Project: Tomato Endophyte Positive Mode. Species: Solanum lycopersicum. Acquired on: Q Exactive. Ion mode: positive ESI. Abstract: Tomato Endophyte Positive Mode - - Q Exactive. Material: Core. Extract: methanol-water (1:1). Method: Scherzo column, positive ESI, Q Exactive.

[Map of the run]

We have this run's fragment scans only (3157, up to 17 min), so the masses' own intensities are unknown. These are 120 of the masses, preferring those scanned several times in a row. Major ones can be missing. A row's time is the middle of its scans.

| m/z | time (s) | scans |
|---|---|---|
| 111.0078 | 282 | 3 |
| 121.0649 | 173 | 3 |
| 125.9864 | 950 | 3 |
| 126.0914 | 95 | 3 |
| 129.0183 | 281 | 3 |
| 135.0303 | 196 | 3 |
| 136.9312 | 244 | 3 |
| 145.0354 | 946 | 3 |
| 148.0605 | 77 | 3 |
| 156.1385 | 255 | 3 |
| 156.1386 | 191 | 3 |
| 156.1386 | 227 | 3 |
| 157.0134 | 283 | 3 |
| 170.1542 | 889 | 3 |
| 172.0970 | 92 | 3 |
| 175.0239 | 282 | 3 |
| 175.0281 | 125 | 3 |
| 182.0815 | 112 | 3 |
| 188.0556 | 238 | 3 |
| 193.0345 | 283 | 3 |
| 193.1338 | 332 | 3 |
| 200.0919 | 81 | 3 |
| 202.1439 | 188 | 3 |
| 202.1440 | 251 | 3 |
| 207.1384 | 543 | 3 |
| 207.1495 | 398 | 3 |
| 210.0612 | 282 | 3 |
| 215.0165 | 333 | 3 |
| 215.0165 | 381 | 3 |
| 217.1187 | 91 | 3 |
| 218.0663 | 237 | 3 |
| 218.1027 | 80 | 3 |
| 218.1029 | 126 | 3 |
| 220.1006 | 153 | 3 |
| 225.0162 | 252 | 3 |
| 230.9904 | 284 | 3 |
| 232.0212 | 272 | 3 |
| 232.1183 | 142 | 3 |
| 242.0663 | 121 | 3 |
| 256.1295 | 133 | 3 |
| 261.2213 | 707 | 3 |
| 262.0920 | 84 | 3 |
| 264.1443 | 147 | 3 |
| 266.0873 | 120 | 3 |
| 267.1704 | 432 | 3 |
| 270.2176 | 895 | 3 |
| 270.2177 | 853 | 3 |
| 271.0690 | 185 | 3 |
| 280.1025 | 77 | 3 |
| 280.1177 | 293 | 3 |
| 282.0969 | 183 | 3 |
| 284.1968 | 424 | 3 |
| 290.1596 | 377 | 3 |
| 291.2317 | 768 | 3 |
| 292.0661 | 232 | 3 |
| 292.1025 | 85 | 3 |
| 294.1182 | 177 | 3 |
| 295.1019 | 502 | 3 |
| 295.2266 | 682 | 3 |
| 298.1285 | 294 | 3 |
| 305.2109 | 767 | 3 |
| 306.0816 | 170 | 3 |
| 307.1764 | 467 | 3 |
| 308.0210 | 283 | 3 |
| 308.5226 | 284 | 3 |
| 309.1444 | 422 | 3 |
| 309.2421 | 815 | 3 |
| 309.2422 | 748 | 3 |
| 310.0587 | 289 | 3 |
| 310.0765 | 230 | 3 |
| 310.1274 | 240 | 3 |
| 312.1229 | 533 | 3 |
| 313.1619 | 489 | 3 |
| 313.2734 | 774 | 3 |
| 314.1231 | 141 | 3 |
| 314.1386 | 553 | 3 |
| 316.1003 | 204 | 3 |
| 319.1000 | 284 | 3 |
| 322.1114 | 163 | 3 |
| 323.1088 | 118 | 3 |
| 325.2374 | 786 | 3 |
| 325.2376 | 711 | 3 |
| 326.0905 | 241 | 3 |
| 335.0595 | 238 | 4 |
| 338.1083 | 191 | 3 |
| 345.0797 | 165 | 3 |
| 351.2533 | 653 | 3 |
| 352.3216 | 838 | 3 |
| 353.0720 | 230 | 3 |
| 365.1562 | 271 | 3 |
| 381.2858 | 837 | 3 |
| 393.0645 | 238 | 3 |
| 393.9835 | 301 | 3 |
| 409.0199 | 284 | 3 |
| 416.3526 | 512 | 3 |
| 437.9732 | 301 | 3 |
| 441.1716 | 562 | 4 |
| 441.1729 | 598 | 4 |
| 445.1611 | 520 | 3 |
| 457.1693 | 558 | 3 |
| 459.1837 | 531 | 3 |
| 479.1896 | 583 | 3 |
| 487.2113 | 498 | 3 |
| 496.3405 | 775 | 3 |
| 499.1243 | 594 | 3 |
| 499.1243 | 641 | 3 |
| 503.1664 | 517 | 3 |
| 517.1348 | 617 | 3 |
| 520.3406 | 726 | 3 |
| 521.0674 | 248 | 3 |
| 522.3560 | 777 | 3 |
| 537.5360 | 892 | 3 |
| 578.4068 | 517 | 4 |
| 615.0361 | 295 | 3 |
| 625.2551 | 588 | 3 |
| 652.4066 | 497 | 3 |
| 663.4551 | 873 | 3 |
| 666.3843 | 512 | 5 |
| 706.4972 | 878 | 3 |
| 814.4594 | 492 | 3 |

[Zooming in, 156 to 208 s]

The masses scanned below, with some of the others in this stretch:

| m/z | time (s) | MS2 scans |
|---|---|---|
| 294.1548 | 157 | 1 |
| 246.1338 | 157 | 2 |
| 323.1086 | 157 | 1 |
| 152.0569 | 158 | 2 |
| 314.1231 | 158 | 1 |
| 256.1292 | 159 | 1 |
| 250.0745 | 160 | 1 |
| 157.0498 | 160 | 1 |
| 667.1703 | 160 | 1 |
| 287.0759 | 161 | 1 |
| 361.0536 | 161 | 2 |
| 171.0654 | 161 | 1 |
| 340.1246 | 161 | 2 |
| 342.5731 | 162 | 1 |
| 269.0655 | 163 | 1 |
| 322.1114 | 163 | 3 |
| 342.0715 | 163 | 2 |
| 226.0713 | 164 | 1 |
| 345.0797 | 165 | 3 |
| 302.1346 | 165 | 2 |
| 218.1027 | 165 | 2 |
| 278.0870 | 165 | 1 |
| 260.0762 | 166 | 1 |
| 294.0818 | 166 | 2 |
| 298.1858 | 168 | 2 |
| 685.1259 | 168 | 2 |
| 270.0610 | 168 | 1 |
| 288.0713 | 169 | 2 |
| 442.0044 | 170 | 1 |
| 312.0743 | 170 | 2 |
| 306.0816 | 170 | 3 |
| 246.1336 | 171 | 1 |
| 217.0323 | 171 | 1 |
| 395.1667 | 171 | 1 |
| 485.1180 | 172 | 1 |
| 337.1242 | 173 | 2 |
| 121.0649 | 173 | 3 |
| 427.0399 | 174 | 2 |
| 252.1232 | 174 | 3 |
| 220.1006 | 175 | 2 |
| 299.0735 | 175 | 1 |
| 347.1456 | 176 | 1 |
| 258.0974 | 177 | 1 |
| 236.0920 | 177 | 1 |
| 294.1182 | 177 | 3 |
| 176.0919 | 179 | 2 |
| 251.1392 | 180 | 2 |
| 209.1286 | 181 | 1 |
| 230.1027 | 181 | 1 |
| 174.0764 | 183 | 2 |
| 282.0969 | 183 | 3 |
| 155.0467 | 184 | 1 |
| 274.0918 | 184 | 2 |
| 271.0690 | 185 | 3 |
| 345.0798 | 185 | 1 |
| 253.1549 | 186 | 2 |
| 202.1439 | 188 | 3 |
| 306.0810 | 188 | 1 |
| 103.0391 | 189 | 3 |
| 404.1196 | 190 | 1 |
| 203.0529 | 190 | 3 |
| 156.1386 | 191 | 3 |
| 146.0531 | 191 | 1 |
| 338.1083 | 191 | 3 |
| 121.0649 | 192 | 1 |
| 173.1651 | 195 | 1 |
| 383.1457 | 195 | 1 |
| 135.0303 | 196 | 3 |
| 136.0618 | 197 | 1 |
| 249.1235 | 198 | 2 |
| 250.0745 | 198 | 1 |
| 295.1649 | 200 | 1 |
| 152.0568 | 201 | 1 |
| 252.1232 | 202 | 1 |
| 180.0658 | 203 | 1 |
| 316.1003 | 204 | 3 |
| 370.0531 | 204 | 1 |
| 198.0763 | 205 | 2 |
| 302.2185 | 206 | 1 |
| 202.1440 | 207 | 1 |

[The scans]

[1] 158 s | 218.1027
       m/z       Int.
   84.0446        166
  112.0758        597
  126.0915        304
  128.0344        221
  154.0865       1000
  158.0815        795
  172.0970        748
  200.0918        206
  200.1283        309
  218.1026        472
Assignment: Fragment formulas: 172.0970 C8H14NO3+, 158.0815 C7H12NO3+, 154.0865 C8H12NO2+. Likely formula C9H15NO5 ([M+H]+, ion C9H16NO5+). Class: Carboxylic acids and derivatives.

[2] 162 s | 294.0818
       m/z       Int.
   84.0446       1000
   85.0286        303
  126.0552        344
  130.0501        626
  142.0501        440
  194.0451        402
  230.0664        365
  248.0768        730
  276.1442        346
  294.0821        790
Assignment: Fragments: 248.0768 C9H14NO7+, 84.0446 C4H6NO+. Precursor ion composition C10H16NO9+; no structure assigned.

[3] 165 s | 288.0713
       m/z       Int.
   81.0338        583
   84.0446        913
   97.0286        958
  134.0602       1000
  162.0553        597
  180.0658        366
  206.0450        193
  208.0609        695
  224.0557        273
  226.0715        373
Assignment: Precursor loses CH2O2 + H2O to 224.0557. Ion formula probably C11H14NO8+. This scan alone may not settle the call.

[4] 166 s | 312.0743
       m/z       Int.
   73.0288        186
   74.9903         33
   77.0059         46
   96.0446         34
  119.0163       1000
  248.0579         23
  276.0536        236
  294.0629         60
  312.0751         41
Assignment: Precursor loses 2 H2O to 276.0536. Small ions: 73.0288 C3H5O2+. Ranked ion formulas (unconfirmed): C10H18NO8S+, score 0.21.

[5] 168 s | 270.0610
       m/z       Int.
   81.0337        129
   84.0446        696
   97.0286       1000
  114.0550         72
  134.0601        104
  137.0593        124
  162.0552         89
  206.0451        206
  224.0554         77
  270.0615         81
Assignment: Composition C11H12NO7+; not identified further. Class: Carboxylic acids and derivatives.

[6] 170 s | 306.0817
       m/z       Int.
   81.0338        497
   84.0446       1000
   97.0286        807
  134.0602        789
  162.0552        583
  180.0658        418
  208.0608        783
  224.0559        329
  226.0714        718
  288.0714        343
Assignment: Likely calcium adduct ion: CaC5H20N3O9+.

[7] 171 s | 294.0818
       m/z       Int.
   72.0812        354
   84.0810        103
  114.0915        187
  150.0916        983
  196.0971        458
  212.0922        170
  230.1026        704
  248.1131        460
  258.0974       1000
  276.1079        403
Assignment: Small ions: 84.0810 C5H10N+, 72.0812 C4H10N+.

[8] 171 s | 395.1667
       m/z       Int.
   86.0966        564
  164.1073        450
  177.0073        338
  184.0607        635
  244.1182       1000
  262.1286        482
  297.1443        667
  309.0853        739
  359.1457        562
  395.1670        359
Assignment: Precursor loses 2 H2O to 359.1457. Assigned product ions: 297.1443 C14H21N2O5+, 244.1182 C11H18NO5+. Ion formula probably C15H27N2O10+.
Ranked candidates for C15H26N2O10 [M+H]+:
  0.22 CC(C)C(NCC1(O)OCC(O)C(O)C1O)C(=O)NC(CC(=O)O)C(=O)O
  0.78 other

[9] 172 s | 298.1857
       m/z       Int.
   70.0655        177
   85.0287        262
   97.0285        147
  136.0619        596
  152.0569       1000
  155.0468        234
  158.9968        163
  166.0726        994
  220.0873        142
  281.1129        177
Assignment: Small ions: 166.0726 C6H8N5O+, 136.0619 C5H6N5+, 97.0285 C5H5O2+, 85.0287 C4H5O2+, 70.0655 C4H8N+.

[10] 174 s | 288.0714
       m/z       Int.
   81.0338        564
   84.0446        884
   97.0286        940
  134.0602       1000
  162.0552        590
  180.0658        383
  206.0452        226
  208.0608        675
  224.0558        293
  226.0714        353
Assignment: Peaks explained: 134.0602 C8H8NO+, 97.0286 C5H5O2+. Level 4: C11H14NO8+.

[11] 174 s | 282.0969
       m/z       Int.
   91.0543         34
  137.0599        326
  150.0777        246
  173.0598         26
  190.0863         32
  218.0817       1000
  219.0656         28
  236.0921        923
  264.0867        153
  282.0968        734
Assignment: Likely formula C13H15NO6 ([M+H]+, ion C13H16NO6+).
Ranked candidates for C13H15NO6 [M+H]+:
  0.09 O=C(O)CCC(=NCCc1ccc(O)c(O)c1)C(=O)O (in silico)
  0.08 O=C(O)C(Cc1ccc(O)c(O)c1)N1CC(O)CC1=O
  0.04 O=C(CCC(=O)C(=O)O)NCCc1ccc(O)c(O)c1 (in silico)
  0.03 C=CC1=C(C=CO)C(=O)N(C(CCC(=O)O)C(=O)O)C1
  0.76 other

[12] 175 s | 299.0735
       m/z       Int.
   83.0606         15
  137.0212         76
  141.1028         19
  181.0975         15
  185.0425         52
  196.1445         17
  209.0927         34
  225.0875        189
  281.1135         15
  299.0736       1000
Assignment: Precursor loses C6H10O5 to 137.0212. Ion formula probably C11H16NaO8+. Another ion of the same compound would help confirm this.

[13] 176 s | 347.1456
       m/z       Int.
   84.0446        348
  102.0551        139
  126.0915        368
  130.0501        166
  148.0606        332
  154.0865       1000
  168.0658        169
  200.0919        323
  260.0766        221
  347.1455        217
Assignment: Likely formula C14H22N2O8 ([M+H]+, ion C14H23N2O8+). Class: Carboxylic acids and derivatives.
Ranked candidates for C14H22N2O8 [M+H]+:
  0.17 CC(=O)C(C)NC(CCC(=O)NC(CCC(=O)O)C(=O)O)C(=O)O (in silico)
  0.83 other

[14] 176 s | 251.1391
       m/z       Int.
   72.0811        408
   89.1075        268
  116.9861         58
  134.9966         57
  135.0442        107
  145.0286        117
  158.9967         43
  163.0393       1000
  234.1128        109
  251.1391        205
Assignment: Losses: H3N (ammonia) to 234.1128, C9H6O3 (a caffeoyl unit) to 89.1075. Characteristic ions: 163.0393 caffeoyl acylium. [M+H]+ of C13H18N2O3. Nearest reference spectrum Caffeoyl putrescin, NCCCCNC(=O)C=Cc1ccc(O)c(O)c1; the fit is partial, so an isomer is as likely. Class: Phenylpropanoids and polyketides > Cinnamic acids and derivatives.

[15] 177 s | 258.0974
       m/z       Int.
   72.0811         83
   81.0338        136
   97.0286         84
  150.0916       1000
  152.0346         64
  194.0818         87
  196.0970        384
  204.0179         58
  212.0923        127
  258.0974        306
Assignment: Composition C11H16NO6+; not identified further. Class: Carboxylic acids and derivatives. Possibly formed in the source.

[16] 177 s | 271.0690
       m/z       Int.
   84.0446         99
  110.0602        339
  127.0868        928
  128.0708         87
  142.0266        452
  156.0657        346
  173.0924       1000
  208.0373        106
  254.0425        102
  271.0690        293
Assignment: Composition C7H16N2O7P+; not identified further. Class: Carboxylic acids and derivatives.

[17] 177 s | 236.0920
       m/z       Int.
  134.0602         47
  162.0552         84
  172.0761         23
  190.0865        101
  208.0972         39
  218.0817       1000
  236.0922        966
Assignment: Peaks explained: 218.0817 C12H12NO3+, 190.0865 C11H12NO2+, 162.0552 C9H8NO2+. Composition C12H14NO4+; not identified further.

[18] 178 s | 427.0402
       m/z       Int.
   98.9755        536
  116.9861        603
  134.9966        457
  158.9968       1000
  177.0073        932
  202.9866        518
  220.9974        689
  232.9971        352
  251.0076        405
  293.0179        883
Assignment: Precursor loses C6H8O6 to 251.0076. Ranked ion formulas (unconfirmed): C15H17NaO11P+, score 0.29.

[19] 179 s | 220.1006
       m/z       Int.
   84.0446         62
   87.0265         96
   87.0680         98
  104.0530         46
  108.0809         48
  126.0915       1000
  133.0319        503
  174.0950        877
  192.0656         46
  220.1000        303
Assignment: Level 3: related to the [M+H]+ ion of Methionine, CSCCC(N)C(=O)O, with +C4H6O (+70.0419 Da). (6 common, 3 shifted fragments) Ion C9H18NO3S+, neutral C9H17NO3S. The link is tentative.

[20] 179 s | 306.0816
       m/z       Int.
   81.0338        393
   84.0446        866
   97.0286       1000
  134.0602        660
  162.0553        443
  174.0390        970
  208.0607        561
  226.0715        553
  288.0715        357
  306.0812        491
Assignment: Likely calcium adduct ion: CaC5H20N3O9+.

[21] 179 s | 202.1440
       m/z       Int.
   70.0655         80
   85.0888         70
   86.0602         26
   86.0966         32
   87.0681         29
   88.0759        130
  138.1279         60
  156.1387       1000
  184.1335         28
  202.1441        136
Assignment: Fragment formulas: 156.1387 C9H18NO+, 70.0655 C4H8N+. Level 3: related to the [M+H]+ ion of a known compound, CC(C)CC(NCC(O)C(O)CO)C(=O)O, with -H2O2 (-34.0055 Da). 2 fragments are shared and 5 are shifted. Ion C10H20NO3+, neutral C10H19NO3. Suggests H2O2 fewer. Treat the relationship as a lead only.

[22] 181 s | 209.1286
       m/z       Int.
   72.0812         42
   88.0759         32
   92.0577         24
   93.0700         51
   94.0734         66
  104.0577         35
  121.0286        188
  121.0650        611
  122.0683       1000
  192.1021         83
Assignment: Fragment formulas: 192.1021 C11H14NO2+, 121.0650 C8H9O+, 121.0286 C7H5O2+, 93.0700 C7H9+, 72.0812 C4H10N+. Ion formula probably C11H17N2O2+. Much of the strong signal is not assigned to this ion.

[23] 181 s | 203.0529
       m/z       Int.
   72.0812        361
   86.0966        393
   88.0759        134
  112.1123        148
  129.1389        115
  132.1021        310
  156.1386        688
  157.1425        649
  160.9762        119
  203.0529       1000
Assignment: Unassigned.

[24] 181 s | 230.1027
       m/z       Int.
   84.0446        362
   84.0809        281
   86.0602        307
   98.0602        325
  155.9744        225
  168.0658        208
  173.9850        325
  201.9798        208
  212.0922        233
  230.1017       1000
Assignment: Composition C10H16NO5+; not identified further. Possibly formed in the source.

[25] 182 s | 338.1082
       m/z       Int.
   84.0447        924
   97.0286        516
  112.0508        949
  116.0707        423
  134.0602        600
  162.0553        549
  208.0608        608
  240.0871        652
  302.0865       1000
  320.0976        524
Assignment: Likely formula C12H19NO10 ([M+H]+, ion C12H20NO10+). Class: Carboxylic acids and derivatives.
Ranked candidates for C12H19NO10 [M+H]+:
  0.16 COC(=O)CCC(NC(=O)C1OC(O)C(O)C(O)C1O)C(=O)O (in silico)
  0.84 other

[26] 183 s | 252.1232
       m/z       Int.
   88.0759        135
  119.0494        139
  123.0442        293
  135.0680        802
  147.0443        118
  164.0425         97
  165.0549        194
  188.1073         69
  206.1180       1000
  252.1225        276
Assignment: Level 3: related to the [M+H]+ ion of a known compound, CC(CO)NC(Cc1ccc(O)cc1)C(=O)O, with +C (+12.0000 Da). 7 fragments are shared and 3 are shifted. Likely C13H17NO4, observed as [M+H]+. The formula is firmer than the structure.

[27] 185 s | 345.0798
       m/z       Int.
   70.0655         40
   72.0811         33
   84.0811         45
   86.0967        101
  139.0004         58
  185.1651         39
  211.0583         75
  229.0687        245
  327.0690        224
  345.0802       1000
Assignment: Precursor loses H2O to 327.0690. Small ions: 86.0967 C5H12N+, 84.0811 C5H10N+, 72.0811 C4H10N+, 70.0655 C4H8N+.

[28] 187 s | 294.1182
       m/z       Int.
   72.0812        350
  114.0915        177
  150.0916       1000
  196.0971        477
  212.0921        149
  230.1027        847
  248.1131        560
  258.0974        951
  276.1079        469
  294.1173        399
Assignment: Fragment formulas: 258.0974 C11H16NO6+, 150.0916 C9H12NO+. Likely formula C11H19NO8 ([M+H]+, ion C11H20NO8+). Class: Carboxylic acids and derivatives.
Ranked candidates for C11H19NO8 [M+H]+:
  0.17 CC(C)C(NC(=O)C1OC(O)C(O)C(O)C1O)C(=O)O (in silico)
  0.03 CC(C)C(NC(=O)C(O)C(O)C(O)C(O)C=O)C(=O)O (in silico)
  0.80 other

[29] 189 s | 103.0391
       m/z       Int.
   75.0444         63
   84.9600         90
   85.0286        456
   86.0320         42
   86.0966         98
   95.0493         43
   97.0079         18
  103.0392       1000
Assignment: Precursor loses H2O to 85.0286, CO to 75.0444. Small ions: 85.0286 C4H5O2+, 75.0444 C3H7O2+.

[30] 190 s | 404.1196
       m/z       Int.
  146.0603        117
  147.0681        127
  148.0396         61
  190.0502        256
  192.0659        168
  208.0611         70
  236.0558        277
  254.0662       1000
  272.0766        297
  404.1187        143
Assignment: Ion formula probably C16H22NO11+.

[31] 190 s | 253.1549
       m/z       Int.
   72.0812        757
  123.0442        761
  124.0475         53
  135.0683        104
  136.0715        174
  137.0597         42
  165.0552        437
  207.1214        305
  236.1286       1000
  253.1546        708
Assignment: Precursor loses NH3 to 236.1286. Assigned ions: 236.1286 C13H18NO3+, 165.0552 C9H9O3+, 123.0442 C7H7O2+, 72.0812 C4H10N+. Likely N-(4-aminobutyl)-3-(3,4-dihydroxyphenyl)propanimidic acid, NCCCCNC(=O)CCc1ccc(O)c(O)c1 (C13H20N2O3, [M+H]+). Class: Phenols.
Ranked candidates for C13H20N2O3 [M+H]+:
  0.75 N-(4-aminobutyl)-3-(3,4-dihydroxyphenyl)propanimidic acid, NCCCCNC(=O)CCc1ccc(O)c(O)c1
  0.25 other

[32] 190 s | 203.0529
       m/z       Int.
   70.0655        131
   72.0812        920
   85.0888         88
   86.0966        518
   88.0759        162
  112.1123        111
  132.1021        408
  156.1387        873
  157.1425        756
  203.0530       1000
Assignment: Not annotated.

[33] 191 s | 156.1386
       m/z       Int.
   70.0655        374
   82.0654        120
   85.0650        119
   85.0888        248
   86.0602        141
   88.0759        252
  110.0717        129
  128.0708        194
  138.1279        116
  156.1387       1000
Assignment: Precursor loses H2O to 138.1279, C5H8 to 88.0759. Fragments: 88.0759 C4H10NO+, 86.0602 C4H8NO+, 70.0655 C4H8N+. Likely formula C9H17NO ([M+H]+, ion C9H18NO+).

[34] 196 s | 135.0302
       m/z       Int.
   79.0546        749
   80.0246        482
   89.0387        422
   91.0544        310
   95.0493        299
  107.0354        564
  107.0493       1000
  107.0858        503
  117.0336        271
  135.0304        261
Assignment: Precursor loses CO to 107.0354. Composition C5H3N4O+; not identified further. This scan alone may not settle the call.

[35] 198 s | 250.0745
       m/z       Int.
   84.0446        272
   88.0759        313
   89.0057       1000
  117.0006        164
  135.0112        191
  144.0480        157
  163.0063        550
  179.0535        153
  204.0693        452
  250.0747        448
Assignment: Likely formula C9H15NO5S ([M+H]+, ion C9H16NO5S+). Class: Carboxylic acids and derivatives.

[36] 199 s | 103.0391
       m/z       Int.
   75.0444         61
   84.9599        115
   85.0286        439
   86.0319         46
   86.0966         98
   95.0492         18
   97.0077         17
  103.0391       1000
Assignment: Precursor loses H2O to 85.0286, CO to 75.0444. Small ions: 85.0286 C4H5O2+, 75.0444 C3H7O2+.

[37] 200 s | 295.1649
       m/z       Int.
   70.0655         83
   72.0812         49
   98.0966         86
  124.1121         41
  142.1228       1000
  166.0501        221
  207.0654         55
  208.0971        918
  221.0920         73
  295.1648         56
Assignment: Fragments: 221.0920 C11H13N2O3+, 208.0971 C11H14NO3+, 166.0501 C8H8NO3+, 142.1228 C8H16NO+, 98.0966 C6H12N+, 70.0655 C4H8N+. Ion formula probably C15H23N2O4+.

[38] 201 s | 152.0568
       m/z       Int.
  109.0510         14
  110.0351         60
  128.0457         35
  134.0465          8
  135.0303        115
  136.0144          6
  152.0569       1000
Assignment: C5H5N5O, seen as [M+H]+. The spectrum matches guanine, Nc1nc(=O)c2[nH]cnc2[nH]1 (MSI level 2). Class: Imidazopyrimidines.

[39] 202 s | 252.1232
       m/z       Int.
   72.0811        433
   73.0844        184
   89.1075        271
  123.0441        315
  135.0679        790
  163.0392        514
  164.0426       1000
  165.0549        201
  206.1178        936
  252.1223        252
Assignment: Precursor loses CH2O2 to 206.1178. Fragments: 206.1178 C12H16NO2+, 163.0392 C9H7O3+, 123.0441 C7H7O2+, 72.0811 C4H10N+. Likely formula C13H17NO4 ([M+H]+, ion C13H18NO4+). Class: Carboxylic acids and derivatives.
Ranked candidates for C13H17NO4 [M+H]+:
  0.16 3-(4-hydroxyphenyl)-2-(4-oxobutylamino)propanoic acid, O=CCCCNC(Cc1ccc(O)cc1)C(=O)O
  0.06 3-(4-hydroxyphenyl)-2-(2-oxobutylamino)propanoic acid, CCC(=O)CNC(Cc1ccc(O)cc1)C(=O)O
  0.05 N-(3-Oxobutyl)-tyrosine, CC(=O)CCNC(Cc1ccc(O)cc1)C(=O)O
  0.73 other

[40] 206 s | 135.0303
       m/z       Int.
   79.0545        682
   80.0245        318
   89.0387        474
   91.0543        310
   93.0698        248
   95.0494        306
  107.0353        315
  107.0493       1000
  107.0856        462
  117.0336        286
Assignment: Comes out with scan 38, and together they fit one molecule, C5H5N5O, as [M+H]+ there and [M+H-NH3]+ here. That would make the ion C5H3N4O+.

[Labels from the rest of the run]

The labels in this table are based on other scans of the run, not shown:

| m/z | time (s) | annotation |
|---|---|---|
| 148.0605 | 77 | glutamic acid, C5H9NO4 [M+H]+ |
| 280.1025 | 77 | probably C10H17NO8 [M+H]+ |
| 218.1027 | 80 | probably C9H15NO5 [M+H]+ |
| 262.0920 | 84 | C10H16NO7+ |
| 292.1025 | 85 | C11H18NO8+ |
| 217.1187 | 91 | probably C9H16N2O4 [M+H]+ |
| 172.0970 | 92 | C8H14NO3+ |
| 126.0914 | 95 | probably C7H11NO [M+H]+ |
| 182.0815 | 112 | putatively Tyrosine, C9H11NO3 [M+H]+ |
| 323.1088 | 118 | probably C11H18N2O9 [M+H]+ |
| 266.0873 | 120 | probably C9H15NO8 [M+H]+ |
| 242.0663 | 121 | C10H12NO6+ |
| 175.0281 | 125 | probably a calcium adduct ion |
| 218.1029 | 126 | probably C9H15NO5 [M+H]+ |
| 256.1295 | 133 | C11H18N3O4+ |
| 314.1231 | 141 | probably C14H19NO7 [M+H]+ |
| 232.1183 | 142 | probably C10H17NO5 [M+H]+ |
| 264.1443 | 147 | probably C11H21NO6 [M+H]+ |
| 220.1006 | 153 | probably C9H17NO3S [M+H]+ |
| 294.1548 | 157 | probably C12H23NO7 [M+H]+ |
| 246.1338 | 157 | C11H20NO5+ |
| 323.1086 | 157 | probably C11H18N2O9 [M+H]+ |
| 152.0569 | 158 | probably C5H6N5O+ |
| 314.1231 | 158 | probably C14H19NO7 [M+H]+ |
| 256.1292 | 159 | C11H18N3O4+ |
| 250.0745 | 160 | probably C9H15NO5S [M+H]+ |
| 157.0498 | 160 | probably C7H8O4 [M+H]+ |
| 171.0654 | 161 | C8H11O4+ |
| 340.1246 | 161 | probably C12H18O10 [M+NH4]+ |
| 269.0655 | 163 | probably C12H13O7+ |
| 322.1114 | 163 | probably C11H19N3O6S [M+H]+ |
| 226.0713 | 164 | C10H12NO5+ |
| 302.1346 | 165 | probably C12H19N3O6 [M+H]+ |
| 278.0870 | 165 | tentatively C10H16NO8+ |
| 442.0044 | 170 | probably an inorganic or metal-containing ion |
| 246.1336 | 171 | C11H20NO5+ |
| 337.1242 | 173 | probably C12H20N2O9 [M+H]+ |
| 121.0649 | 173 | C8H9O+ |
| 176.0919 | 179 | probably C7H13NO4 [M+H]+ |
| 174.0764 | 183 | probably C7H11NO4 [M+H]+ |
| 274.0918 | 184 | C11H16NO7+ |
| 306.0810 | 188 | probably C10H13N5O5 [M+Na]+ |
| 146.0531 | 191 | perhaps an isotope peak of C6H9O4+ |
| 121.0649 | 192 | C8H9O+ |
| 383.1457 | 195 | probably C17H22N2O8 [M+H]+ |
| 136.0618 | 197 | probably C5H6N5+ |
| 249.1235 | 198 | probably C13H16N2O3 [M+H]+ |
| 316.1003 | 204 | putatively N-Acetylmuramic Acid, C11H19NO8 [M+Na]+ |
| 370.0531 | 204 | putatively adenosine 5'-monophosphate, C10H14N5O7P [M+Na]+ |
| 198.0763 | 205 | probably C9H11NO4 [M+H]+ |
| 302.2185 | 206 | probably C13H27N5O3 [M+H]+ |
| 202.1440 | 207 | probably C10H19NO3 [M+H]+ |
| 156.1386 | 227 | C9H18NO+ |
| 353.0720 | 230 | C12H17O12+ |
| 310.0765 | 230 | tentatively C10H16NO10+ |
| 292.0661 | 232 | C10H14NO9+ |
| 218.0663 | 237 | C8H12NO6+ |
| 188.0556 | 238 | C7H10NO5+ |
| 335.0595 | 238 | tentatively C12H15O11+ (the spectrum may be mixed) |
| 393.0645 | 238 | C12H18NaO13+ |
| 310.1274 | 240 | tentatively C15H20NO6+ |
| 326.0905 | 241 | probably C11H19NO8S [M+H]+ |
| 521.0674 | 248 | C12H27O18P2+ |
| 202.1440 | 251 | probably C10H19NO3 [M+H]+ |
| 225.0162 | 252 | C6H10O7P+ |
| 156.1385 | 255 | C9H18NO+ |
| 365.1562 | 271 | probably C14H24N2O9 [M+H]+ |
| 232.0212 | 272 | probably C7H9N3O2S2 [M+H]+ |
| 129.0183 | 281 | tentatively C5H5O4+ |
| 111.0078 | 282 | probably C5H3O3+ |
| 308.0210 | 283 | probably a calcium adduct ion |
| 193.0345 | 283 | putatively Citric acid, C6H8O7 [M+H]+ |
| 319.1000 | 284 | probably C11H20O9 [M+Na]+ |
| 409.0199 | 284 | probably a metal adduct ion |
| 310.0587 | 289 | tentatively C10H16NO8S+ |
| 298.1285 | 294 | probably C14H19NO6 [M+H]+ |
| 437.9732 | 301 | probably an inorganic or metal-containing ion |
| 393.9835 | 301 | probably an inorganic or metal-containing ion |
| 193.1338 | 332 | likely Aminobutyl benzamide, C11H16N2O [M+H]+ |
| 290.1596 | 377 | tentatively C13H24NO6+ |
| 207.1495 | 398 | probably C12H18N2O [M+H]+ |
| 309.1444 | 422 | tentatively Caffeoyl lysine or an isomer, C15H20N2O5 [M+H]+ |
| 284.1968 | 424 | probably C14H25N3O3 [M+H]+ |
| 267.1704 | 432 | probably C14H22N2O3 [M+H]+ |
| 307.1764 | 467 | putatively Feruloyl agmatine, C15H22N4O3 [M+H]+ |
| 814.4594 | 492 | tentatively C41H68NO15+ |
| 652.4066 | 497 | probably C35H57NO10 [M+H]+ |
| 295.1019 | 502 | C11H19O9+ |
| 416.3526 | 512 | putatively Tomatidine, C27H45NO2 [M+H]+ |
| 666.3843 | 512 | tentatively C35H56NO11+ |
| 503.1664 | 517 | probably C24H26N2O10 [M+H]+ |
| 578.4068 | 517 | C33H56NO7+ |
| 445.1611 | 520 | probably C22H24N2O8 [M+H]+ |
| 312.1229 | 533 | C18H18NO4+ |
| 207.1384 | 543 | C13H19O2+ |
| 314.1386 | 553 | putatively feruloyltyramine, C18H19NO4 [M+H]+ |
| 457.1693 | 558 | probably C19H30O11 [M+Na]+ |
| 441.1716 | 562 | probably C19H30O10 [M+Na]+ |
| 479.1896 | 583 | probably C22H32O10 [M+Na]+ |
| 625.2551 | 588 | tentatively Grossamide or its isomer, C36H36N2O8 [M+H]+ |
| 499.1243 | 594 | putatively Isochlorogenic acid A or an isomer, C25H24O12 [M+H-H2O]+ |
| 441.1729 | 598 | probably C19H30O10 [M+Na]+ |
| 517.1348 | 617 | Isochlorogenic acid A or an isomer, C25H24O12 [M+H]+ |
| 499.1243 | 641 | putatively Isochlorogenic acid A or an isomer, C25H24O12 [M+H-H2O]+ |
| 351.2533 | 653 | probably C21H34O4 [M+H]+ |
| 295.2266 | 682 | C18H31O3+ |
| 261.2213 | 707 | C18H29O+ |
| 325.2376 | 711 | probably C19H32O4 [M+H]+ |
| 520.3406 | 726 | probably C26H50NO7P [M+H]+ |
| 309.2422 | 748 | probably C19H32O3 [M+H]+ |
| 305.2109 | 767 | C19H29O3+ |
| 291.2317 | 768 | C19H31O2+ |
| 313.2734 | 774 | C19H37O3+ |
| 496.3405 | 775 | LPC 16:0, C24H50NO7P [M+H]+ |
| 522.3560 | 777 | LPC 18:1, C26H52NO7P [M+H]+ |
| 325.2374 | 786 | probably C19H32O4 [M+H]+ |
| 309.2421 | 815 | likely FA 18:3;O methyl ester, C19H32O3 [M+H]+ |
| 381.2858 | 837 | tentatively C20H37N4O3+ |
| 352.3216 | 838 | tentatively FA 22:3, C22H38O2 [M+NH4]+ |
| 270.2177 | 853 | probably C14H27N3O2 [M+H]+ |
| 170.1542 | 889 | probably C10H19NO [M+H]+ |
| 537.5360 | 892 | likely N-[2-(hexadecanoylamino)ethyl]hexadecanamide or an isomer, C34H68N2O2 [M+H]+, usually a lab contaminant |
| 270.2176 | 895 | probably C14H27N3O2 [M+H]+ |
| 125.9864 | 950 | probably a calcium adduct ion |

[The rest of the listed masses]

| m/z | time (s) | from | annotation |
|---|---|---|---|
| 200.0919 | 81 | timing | probably [M+H-H2O]+ of the molecule that gives 218.1027 (C9H15NO5) |
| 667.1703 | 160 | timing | probably [2M+Na]+ of the molecule that gives 340.1246 (C12H18O10) |
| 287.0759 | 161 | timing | probably [M+H-2H2O]+ of the molecule that gives 340.1246 (C12H18O10) |
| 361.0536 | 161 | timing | probably [M+K]+ of the molecule that gives 340.1246 (C12H18O10) |
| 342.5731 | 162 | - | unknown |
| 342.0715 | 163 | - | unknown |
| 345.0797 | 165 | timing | probably [M+Na]+ of the molecule that gives 340.1246 (C12H18O10) |
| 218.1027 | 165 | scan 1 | probably C9H15NO5 [M+H]+ |
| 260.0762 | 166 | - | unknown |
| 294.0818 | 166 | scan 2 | C10H16NO9+ |
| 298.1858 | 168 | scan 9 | unknown |
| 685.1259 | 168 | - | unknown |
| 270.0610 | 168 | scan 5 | C11H12NO7+ |
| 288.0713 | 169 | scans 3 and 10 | tentatively C11H14NO8+ |
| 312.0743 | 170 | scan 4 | unknown |
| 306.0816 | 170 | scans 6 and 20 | probably a calcium adduct ion |
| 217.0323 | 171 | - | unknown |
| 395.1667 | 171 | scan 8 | tentatively C15H27N2O10+ |
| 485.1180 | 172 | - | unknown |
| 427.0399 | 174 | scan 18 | unknown |
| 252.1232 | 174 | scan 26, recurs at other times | probably C13H17NO4 [M+H]+ (perhaps background, or a peak's tail) |
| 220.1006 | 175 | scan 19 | probably C9H17NO3S [M+H]+ |
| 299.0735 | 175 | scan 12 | tentatively C11H16NaO8+ |
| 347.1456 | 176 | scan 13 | probably C14H22N2O8 [M+H]+ |
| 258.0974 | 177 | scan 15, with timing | probably [M+H-2H2O]+ of the molecule that gives 294.1182 (C11H19NO8) |
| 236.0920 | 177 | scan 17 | C12H14NO4+ |
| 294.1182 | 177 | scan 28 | probably C11H19NO8 [M+H]+ |
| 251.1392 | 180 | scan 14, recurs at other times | tentatively Caffeoyl putrescin or an isomer, C13H18N2O3 [M+H]+ (perhaps background, or a peak's tail) |
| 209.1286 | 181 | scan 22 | tentatively C11H17N2O2+ (the spectrum may be mixed) |
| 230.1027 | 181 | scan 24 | C10H16NO5+ |
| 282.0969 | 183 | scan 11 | probably C13H15NO6 [M+H]+ |
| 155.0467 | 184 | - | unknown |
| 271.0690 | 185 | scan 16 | C7H16N2O7P+ |
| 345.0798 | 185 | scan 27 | unknown |
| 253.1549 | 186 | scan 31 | likely N-(4-aminobutyl)-3-(3,4-dihydroxyphenyl)propanimidic acid, C13H20N2O3 [M+H]+ |
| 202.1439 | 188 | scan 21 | probably C10H19NO3 [M+H]+ |
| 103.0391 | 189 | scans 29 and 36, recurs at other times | unknown (perhaps background, or a peak's tail) |
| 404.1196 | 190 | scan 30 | tentatively C16H22NO11+ |
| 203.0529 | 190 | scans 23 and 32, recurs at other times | unknown (perhaps background, or a peak's tail) |
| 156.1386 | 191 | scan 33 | probably C9H17NO [M+H]+ |
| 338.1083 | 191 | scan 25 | probably C12H19NO10 [M+H]+ |
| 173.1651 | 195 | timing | probably [M+NH4]+ of the molecule that gives 156.1386 (C9H17NO) |
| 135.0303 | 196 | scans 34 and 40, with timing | probably [M+H-NH3]+ of the molecule that gives 152.0568 (putatively guanine) |
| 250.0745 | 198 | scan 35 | probably C9H15NO5S [M+H]+ |
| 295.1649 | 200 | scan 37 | tentatively C15H23N2O4+ |
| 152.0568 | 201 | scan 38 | putatively guanine, C5H5N5O [M+H]+ |
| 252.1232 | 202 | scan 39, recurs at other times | probably C13H17NO4 [M+H]+ (perhaps background, or a peak's tail) |
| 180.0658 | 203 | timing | probably [M+H-H2O]+ of the molecule that gives 198.0763 (C9H11NO4) |
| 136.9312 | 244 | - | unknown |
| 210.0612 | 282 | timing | probably [M+NH4]+ of the molecule that gives 193.0345 (putatively Citric acid) |
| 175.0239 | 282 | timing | probably [M+H-H2O]+ of the molecule that gives 193.0345 (putatively Citric acid) |
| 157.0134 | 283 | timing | probably [M+H-2H2O]+ of the molecule that gives 193.0345 (putatively Citric acid) |
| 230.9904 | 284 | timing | probably [M+K]+ of the molecule that gives 193.0345 (putatively Citric acid) |
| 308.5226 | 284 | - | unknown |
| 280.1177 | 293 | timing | probably [M+H-H2O]+ of the molecule that gives 298.1285 (C14H19NO6) |
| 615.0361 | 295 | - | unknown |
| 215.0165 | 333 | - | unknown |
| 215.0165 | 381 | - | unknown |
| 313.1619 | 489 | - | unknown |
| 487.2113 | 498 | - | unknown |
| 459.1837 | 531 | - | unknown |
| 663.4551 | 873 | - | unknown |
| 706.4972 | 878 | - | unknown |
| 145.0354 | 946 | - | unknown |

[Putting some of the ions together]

- At 80 s, 2 masses probably come from one molecule, C9H15NO5: 218.1027 [M+H]+ and 200.0919 [M+H-H2O]+.
- At 161 s, 5 masses probably come from one molecule, C12H18O10: 340.1246 [M+NH4]+, 345.0797 [M+Na]+, 361.0536 [M+K]+, 287.0759 [M+H-2H2O]+ and 667.1703 [2M+Na]+.
- At 177 s, 2 masses probably come from one molecule, C11H19NO8: 294.1182 [M+H]+ and 258.0974 [M+H-2H2O]+.
- At 191 s, 2 masses probably come from one molecule, C9H17NO: 156.1386 [M+H]+ and 173.1651 [M+NH4]+.
- At 201 s, 2 masses probably come from one molecule, putatively guanine (C5H5N5O): 152.0568 [M+H]+ and 135.0303 [M+H-NH3]+.
- At 205 s, 2 masses probably come from one molecule, C9H11NO4: 198.0763 [M+H]+ and 180.0658 [M+H-H2O]+.
- At 283 s, 5 masses probably come from one molecule, putatively Citric acid (C6H8O7): 193.0345 [M+H]+, 210.0612 [M+NH4]+, 230.9904 [M+K]+, 175.0239 [M+H-H2O]+ and 157.0134 [M+H-2H2O]+.
- At 294 s, 2 masses probably come from one molecule, C14H19NO6: 298.1285 [M+H]+ and 280.1177 [M+H-H2O]+.